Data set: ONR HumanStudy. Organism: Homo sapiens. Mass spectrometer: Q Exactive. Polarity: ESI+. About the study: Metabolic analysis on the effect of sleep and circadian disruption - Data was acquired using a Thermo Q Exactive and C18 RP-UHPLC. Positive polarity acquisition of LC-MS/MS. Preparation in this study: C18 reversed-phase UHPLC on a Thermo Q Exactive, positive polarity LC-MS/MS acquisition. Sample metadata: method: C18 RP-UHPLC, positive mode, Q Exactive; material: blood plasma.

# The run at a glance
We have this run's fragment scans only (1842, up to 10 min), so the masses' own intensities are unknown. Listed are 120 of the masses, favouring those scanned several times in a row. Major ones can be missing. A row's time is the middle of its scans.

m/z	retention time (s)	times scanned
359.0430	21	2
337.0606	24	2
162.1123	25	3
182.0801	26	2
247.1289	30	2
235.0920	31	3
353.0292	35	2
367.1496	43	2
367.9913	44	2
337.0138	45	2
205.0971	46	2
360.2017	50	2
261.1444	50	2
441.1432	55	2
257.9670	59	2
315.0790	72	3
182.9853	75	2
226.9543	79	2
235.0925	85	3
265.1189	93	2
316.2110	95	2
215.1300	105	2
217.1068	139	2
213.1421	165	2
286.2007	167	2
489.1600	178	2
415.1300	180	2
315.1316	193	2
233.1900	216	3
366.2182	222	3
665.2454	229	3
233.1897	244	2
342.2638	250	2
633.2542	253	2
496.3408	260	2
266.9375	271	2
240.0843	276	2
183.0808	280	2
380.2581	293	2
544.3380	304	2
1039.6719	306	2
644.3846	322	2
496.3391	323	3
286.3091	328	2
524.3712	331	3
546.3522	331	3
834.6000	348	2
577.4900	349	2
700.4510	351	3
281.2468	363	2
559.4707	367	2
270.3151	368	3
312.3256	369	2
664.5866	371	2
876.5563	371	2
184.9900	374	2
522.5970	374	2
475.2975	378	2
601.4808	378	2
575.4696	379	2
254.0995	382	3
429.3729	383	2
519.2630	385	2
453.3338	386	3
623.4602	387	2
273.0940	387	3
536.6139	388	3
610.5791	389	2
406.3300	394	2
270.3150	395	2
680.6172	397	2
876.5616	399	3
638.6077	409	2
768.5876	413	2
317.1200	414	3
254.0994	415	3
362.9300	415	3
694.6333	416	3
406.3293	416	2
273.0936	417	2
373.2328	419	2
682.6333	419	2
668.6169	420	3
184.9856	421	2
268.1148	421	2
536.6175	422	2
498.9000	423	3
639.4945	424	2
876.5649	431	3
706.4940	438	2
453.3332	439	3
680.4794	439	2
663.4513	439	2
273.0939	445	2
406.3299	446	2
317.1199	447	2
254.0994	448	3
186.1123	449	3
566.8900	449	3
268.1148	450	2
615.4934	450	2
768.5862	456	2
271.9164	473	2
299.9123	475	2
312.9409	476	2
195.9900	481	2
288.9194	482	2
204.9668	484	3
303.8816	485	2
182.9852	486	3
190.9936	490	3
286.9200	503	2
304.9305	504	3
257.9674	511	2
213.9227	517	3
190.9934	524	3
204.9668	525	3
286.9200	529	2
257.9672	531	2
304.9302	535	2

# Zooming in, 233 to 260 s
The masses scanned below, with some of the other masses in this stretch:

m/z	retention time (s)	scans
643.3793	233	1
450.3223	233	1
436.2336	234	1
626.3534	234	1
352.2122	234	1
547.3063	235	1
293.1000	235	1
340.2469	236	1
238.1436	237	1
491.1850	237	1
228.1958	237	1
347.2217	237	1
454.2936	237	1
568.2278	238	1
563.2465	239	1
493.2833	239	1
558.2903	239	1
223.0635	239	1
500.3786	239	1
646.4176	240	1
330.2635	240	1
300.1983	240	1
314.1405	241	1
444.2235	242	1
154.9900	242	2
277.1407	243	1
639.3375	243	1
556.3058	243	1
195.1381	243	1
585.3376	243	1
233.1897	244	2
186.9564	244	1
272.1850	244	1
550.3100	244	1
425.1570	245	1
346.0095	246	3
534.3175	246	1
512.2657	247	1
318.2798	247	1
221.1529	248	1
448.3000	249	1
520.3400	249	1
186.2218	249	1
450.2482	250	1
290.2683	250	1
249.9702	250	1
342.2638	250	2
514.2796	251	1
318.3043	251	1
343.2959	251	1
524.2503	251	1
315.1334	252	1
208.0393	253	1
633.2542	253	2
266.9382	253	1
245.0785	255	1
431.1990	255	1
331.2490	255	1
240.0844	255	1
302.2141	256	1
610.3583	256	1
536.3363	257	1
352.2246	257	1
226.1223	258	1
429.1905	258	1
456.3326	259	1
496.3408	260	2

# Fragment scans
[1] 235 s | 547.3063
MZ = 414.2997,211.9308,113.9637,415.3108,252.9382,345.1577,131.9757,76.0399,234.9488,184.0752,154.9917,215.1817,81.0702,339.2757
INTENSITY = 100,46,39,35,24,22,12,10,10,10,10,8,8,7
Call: Likely formula C26H43NO8S ([M+NH4]+, ion C26H47N2O8S+). Estimated probability 0.91. Likely class: Steroids and steroid derivatives. This scan alone may not settle the call.
Peak formulas, by exact mass:
345.1577 C13H29O8S+
215.1817 C13H27S+
184.0752 C12H10NO+
154.9917 C5H3N2O2S+
131.9757 C3H2NO3S+
113.9637 C3NO2S+
81.0702 C6H9+
76.0399 C2H6NO2+
Candidates for C26H43NO8S [M+NH4]+, with the chance of each:
CC(CCC(=O)NCC(=O)O)C1CCC2C3C(O)CC4CC(OS(=O)(=O)O)CCC4(C)C3CCC12C (0.19)
glycochenodeoxycholic acid 7-sulfate, CC(CCC(=O)NCC(=O)O)C1CCC2C3C(OS(=O)(=O)O)CC4CC(O)CCC4(C)C3CCC12C (0.09)
glycodeoxycholic acid 3-sulfate, CC(CCC(=O)NCC(=O)O)C1CCC2C3CCC4CC(OS(=O)(=O)O)CCC4(C)C3CC(O)C12C (0.04)
not listed (0.68)

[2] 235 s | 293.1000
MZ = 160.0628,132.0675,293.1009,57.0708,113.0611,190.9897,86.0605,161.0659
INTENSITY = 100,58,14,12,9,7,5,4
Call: Likely EDTA, O=C(O)CN(CCN(CC(=O)O)CC(=O)O)CC(=O)O (C10H16N2O8, [M+H]+). Estimated probability 0.72. Likely class: Carboxylic acids and derivatives.
Peak formulas, by exact mass:
293.1009 precursor
160.0628 C9H8N2O+•
132.0675 C8H8N2+•
86.0605 C4H8NO+
57.0708 C4H9+
Candidates for C10H16N2O8 [M+H]+, with the chance of each:
EDTA, O=C(O)CN(CCN(CC(=O)O)CC(=O)O)CC(=O)O (0.72)
not listed (0.28)

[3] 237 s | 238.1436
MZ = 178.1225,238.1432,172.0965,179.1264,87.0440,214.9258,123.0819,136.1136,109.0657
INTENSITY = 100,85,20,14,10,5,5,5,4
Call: Likely formula C13H19NO3 ([M+H]+, ion C13H20NO3+). Estimated probability 0.82.
Peak formulas, by exact mass:
238.1432 precursor
178.1225 C11H16NO+ (loss of C2H4O2)
172.0965 C8H14NO3+ (loss of C5H6)
109.0657 C7H9O+
87.0440 C4H7O2+
Candidates for C13H19NO3 [M+H]+, with the chance of each:
CC(=O)OCCN1C2C=CC1C(C)C(=O)C2C (0.11)
not listed (0.89)

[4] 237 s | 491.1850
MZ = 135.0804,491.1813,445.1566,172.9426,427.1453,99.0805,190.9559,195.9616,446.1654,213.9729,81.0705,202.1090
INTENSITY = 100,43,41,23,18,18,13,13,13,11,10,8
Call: Losses from the precursor: CH3NO to 446.1654. Fragments with one fitting formula: 81.0705 C6H9+. Formula: undetermined. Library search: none.

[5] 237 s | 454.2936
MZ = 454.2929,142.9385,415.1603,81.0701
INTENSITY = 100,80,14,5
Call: Ion formula probably C26H41NNaO4+. This ion alone may not settle the call.

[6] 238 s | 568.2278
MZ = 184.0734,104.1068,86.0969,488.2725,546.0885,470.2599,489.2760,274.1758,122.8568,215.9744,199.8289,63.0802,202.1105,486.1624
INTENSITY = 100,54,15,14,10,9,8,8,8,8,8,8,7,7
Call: Losses from the precursor: SO3 to 488.2725. Fragments with one fitting formula: 104.1068 C5H14NO+, 86.0969 C5H12N+. Possible markers: 104.1068 (choline). Formula: undetermined. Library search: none.

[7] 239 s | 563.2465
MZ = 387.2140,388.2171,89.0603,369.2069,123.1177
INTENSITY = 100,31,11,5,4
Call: Ion formula probably C27H40NaO11+. This scan alone may not settle the call. Estimated probability 0.77.
Peak formulas, by exact mass:
387.2140 C21H32NaO5+
369.2069 C23H29O4+
123.1177 C9H15+
89.0603 C4H9O2+

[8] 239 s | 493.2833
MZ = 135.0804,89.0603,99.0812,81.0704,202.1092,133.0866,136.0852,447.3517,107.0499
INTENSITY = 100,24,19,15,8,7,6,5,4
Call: Fragments with one fitting formula: 133.0866 C6H13O3+, 99.0812 C6H11O+, 89.0603 C4H9O2+, 81.0704 C6H9+. Possible markers: 89.0603 (polyethylene glycol unit). Formula: undetermined. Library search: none.

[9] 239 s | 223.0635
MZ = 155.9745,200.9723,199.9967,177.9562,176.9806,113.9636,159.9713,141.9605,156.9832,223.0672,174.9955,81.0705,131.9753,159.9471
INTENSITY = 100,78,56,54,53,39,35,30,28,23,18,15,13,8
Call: Likely inorganic or metal-containing ion. This scan alone may not settle the call. Estimated probability 0.78.

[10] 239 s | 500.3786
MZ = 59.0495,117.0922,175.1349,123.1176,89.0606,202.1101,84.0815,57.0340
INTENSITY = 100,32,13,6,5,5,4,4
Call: [M+NH4]+ of C24H50O9; best candidate, uncertain: PPG (8), CC(O)COC(C)COC(C)COC(C)COC(C)COC(C)COC(C)COC(C)CO. Estimated probability 0.70. Likely class: Organooxygen compounds.
Peak formulas, by exact mass:
175.1349 C12H17N+•
123.1176 C9H15+
89.0606 C4H9O2+
59.0495 C3H7O+
57.0340 C3H5O+
Candidates for C24H50O9 [M+NH4]+, with the chance of each:
PPG (8), CC(O)COC(C)COC(C)COC(C)COC(C)COC(C)COC(C)COC(C)CO (0.70)
CC(O)COC(C)COC(C)COC(C)COCC(C)OCC(C)OCC(C)OCC(C)O (0.06)
not listed (0.24)

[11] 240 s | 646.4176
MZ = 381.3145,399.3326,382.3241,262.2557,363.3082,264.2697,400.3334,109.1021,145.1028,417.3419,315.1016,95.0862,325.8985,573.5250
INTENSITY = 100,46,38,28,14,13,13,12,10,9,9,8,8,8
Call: Ion formula probably C33H60NO11+.

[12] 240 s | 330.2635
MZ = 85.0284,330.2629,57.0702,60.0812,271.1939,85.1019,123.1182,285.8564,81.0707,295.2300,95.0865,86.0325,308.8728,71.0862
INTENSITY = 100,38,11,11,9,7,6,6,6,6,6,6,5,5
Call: Likely formula C18H35NO4 ([M+H]+, ion C18H36NO4+). Estimated probability 0.90. Likely class: Fatty Acyls.
Peak formulas, by exact mass:
330.2629 precursor
95.0865 C7H11+
85.1019 C6H13+
85.0284 C4H5O2+
81.0707 C6H9+
71.0862 C5H11+
60.0812 C3H10N+
57.0702 C4H9+

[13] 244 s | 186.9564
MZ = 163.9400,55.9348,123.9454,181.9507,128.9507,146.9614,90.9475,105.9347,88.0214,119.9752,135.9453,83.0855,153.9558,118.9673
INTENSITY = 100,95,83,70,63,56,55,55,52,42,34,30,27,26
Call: Likely inorganic or metal-containing ion. Estimated probability 0.80.

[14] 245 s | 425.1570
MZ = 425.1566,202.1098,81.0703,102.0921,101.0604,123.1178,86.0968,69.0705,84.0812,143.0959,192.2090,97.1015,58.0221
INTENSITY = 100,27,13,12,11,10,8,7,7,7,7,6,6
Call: Fragments with one fitting formula: 123.1178 C9H15+, 102.0921 C5H12NO+, 101.0604 C5H9O2+, 97.1015 C7H13+, 86.0968 C5H12N+, 84.0812 C5H10N+, 81.0703 C6H9+, 69.0705 C5H9+. Possible markers: 86.0968 (leucine or isoleucine immonium), 84.0812 (lysine or pipecolate immonium). Formula: undetermined. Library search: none.

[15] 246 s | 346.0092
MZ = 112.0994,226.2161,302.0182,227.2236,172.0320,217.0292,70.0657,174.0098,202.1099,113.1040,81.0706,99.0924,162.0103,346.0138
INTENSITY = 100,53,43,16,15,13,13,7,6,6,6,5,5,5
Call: Losses from the precursor: CO2 to 302.0182. Fragments with one fitting formula: 99.0924 C5H11N2+, 81.0706 C6H9+, 70.0657 C4H8N+. Formula: undetermined. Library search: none.

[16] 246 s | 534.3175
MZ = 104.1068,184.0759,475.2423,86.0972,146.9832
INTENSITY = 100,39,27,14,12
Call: A weak lead: LPC 16:0;O, C24H50NO8P, [M+Na]+. Estimated probability 0.95.
Peak formulas, by exact mass:
475.2423 C21H41NaO8P+ (loss of C3H9N)
184.0759 C12H10NO+
146.9832 C4H4O4P+
104.1068 C5H14NO+
86.0972 C5H12N+

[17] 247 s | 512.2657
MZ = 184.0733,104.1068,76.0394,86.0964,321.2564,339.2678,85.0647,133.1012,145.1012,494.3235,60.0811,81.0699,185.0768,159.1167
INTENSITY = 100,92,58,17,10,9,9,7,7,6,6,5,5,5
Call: Fragments with one fitting formula: 159.1167 C12H15+, 145.1012 C11H13+, 133.1012 C10H13+, 104.1068 C5H14NO+, 86.0964 C5H12N+, 81.0699 C6H9+, 76.0394 C2H6NO2+, 60.0811 C3H10N+. Possible markers: 104.1068 (choline). Ranked ion formulas (unconfirmed): C29H38NO7+, score 0.21. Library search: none.

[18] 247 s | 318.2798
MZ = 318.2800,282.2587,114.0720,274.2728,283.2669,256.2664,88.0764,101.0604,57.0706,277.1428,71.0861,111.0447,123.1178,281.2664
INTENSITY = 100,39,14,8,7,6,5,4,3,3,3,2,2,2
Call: Ion formula probably C21H36NO+. This spectrum alone may not be enough to confirm it.

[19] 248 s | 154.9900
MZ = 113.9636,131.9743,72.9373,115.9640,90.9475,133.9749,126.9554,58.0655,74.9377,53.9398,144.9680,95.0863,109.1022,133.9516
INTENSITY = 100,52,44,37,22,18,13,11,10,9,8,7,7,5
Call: Likely inorganic or metal-containing ion. Estimated probability 0.80.

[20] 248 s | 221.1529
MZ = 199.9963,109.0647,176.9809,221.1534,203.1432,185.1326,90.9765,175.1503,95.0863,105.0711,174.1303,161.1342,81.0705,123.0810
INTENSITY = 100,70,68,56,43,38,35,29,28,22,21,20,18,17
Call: Ion formula C14H21O2+; adduct and structure open.

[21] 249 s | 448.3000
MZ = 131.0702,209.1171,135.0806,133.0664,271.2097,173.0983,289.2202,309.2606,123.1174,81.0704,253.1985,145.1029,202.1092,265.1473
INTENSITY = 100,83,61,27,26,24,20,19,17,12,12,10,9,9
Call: Fragments with one fitting formula: 123.1174 C9H15+, 81.0704 C6H9+. Formula: undetermined. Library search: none.

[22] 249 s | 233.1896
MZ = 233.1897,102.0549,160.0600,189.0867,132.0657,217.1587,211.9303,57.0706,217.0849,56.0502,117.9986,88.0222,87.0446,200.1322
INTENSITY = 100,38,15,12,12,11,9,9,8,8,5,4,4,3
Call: Ion formula probably C16H25O+. This spectrum alone may not be enough to confirm it.

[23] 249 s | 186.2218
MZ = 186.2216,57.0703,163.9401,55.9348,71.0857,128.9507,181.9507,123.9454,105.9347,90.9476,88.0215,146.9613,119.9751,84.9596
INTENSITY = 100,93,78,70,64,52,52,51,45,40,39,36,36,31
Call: Ion formula C12H28N+; adduct and structure open. Much of the strong signal is not assigned to this ion.

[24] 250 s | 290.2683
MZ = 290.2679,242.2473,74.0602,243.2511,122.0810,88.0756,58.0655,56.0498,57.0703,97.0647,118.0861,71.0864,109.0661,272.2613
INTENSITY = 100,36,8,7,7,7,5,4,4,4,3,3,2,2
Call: Likely formula C16H35NO3 ([M+H]+, ion C16H36NO3+). Estimated probability 0.90. Likely class: Organonitrogen compounds.
Peak formulas, by exact mass:
290.2679 precursor
242.2473 C15H32NO+ (loss of CH4O2)
122.0810 C4H12NO3+
118.0861 C5H12NO2+
97.0647 C6H9O+
88.0756 C4H10NO+
74.0602 C3H8NO+
71.0864 C5H11+
58.0655 C3H8N+
57.0703 C4H9+
56.0498 C3H6N+
Candidates for C16H35NO3 [M+H]+, with the chance of each:
N,N-bis(2-hydroxyethyl)dodecan-1-amine oxide, CCCCCCCCCCCC[N+]([O-])(CCO)CCO (0.49)
not listed (0.51)

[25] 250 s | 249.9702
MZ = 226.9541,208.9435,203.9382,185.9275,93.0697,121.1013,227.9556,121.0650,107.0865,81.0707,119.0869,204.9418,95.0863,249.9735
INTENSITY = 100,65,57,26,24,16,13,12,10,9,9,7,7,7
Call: Formula: undetermined. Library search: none.

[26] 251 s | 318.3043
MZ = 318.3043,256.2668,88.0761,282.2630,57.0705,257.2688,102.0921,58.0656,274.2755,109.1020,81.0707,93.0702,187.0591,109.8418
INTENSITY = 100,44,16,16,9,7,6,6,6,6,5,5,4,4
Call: Fragments with one fitting formula: 109.1020 C8H13+, 102.0921 C5H12NO+, 93.0702 C7H9+, 88.0761 C4H10NO+, 81.0707 C6H9+, 58.0656 C3H8N+, 57.0705 C4H9+. Formula: undetermined. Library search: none.

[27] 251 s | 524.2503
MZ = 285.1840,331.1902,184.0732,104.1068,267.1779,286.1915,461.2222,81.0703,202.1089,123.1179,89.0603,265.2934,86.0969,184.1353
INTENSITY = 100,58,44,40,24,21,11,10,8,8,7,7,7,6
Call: Fragments with one fitting formula: 104.1068 C5H14NO+, 89.0603 C4H9O2+, 86.0969 C5H12N+, 81.0703 C6H9+. Possible markers: 104.1068 (choline). Formula: undetermined. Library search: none.

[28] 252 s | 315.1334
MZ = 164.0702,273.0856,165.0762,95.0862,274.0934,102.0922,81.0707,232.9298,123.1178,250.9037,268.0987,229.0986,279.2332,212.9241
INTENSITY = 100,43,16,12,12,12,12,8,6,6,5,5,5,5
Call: Likely formula C17H18N2O4 ([M+H]+, ion C17H19N2O4+). This scan alone may not settle the call. Estimated probability 0.70.
Peak formulas, by exact mass:
274.0934 C14H14N2O4+•
273.0856 C14H13N2O4+ (loss of C3H6)
164.0702 C9H10NO2+
102.0922 C5H12NO+
95.0862 C7H11+
81.0707 C6H9+

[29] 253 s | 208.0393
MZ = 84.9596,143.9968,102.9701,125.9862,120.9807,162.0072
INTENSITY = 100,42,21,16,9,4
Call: Reads as calcium adduct ion (CaC7H10N3O2+). Estimated probability 0.80.

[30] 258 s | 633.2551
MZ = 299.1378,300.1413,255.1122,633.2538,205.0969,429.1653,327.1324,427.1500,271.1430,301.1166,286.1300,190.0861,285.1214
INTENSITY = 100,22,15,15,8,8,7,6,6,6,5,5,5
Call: Ion formula probably C33H37N4O9+. Estimated probability 0.66.
Peak formulas, by exact mass:
633.2538 precursor
429.1653 C22H25N2O7+
427.1500 C22H23N2O7+
327.1324 C18H19N2O4+
301.1166 C16H17N2O4+
299.1378 C17H19N2O3+
286.1300 C13H20NO6+
285.1214 C16H17N2O3+
271.1430 C16H19N2O2+
255.1122 C15H15N2O2+
205.0969 C11H13N2O2+
190.0861 C11H12NO2+

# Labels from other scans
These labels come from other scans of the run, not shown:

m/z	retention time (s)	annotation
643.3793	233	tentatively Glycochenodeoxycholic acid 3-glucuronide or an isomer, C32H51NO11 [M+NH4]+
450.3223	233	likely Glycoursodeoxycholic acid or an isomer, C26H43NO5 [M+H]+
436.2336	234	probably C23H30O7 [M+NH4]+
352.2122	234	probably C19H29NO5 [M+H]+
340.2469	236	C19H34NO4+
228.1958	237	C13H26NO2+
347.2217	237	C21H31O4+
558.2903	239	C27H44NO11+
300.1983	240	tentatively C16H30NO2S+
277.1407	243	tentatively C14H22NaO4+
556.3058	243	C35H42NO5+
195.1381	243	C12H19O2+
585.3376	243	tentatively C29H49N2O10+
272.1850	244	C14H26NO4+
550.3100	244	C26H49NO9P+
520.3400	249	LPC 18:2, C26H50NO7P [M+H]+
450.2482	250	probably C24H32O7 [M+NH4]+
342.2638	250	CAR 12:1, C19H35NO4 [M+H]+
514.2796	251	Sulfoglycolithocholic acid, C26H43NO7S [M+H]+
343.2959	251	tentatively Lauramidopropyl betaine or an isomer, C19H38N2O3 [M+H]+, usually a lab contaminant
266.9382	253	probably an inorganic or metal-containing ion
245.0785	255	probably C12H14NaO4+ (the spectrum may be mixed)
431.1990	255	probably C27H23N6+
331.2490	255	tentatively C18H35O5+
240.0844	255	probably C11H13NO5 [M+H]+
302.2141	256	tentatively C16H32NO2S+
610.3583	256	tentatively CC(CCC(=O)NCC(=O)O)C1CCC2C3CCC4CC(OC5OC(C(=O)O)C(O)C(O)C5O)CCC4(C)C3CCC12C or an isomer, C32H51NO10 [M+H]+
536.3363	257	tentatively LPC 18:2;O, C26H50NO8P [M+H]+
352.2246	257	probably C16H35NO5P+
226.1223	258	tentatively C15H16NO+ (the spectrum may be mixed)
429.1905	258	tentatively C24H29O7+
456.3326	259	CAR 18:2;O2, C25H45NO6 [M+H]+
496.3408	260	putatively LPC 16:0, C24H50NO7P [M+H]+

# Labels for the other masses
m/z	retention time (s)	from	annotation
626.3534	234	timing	probably [M+H]+ of the molecule that gives 643.3793 (tentatively Glycochenodeoxycholic acid 3-glucuronide or an isomer)
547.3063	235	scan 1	probably C26H43NO8S [M+NH4]+
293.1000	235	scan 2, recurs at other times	likely EDTA, C10H16N2O8 [M+H]+, usually a lab contaminant (perhaps background, or a peak's tail)
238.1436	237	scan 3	probably C13H19NO3 [M+H]+
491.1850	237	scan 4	unassigned
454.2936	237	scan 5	tentatively C26H41NNaO4+
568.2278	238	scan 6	unassigned
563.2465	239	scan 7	tentatively C27H40NaO11+
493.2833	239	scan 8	unassigned
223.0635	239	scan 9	probably an inorganic or metal-containing ion
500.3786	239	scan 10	tentatively PPG (8), C24H50O9 [M+NH4]+, usually a lab contaminant
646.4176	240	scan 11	tentatively C33H60NO11+
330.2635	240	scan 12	probably C18H35NO4 [M+H]+
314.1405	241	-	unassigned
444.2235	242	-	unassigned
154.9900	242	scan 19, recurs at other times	probably an inorganic or metal-containing ion (perhaps background, or a peak's tail)
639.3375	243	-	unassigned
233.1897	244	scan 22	tentatively C16H25O+
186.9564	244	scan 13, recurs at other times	probably an inorganic or metal-containing ion (perhaps background, or a peak's tail)
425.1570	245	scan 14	unassigned
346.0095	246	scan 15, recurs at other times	unassigned (perhaps background, or a peak's tail)
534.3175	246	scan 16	tentatively LPC 16:0;O, C24H50NO8P [M+Na]+
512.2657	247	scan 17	unassigned
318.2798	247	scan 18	tentatively C21H36NO+
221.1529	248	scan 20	probably C14H21O2+
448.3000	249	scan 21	unassigned
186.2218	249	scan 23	probably C12H28N+ (the spectrum may be mixed)
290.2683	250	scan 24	probably C16H35NO3 [M+H]+
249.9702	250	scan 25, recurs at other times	unassigned (perhaps background, or a peak's tail)
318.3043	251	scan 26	unassigned
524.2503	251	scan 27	unassigned
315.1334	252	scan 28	probably C17H18N2O4 [M+H]+
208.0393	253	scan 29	probably a calcium adduct ion
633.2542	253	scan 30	tentatively C33H37N4O9+

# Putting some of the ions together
- At 233 s, 2 masses probably come from one molecule, tentatively Glycochenodeoxycholic acid 3-glucuronide or an isomer (C32H51NO11): 643.3793 [M+NH4]+ and 626.3534 [M+H]+.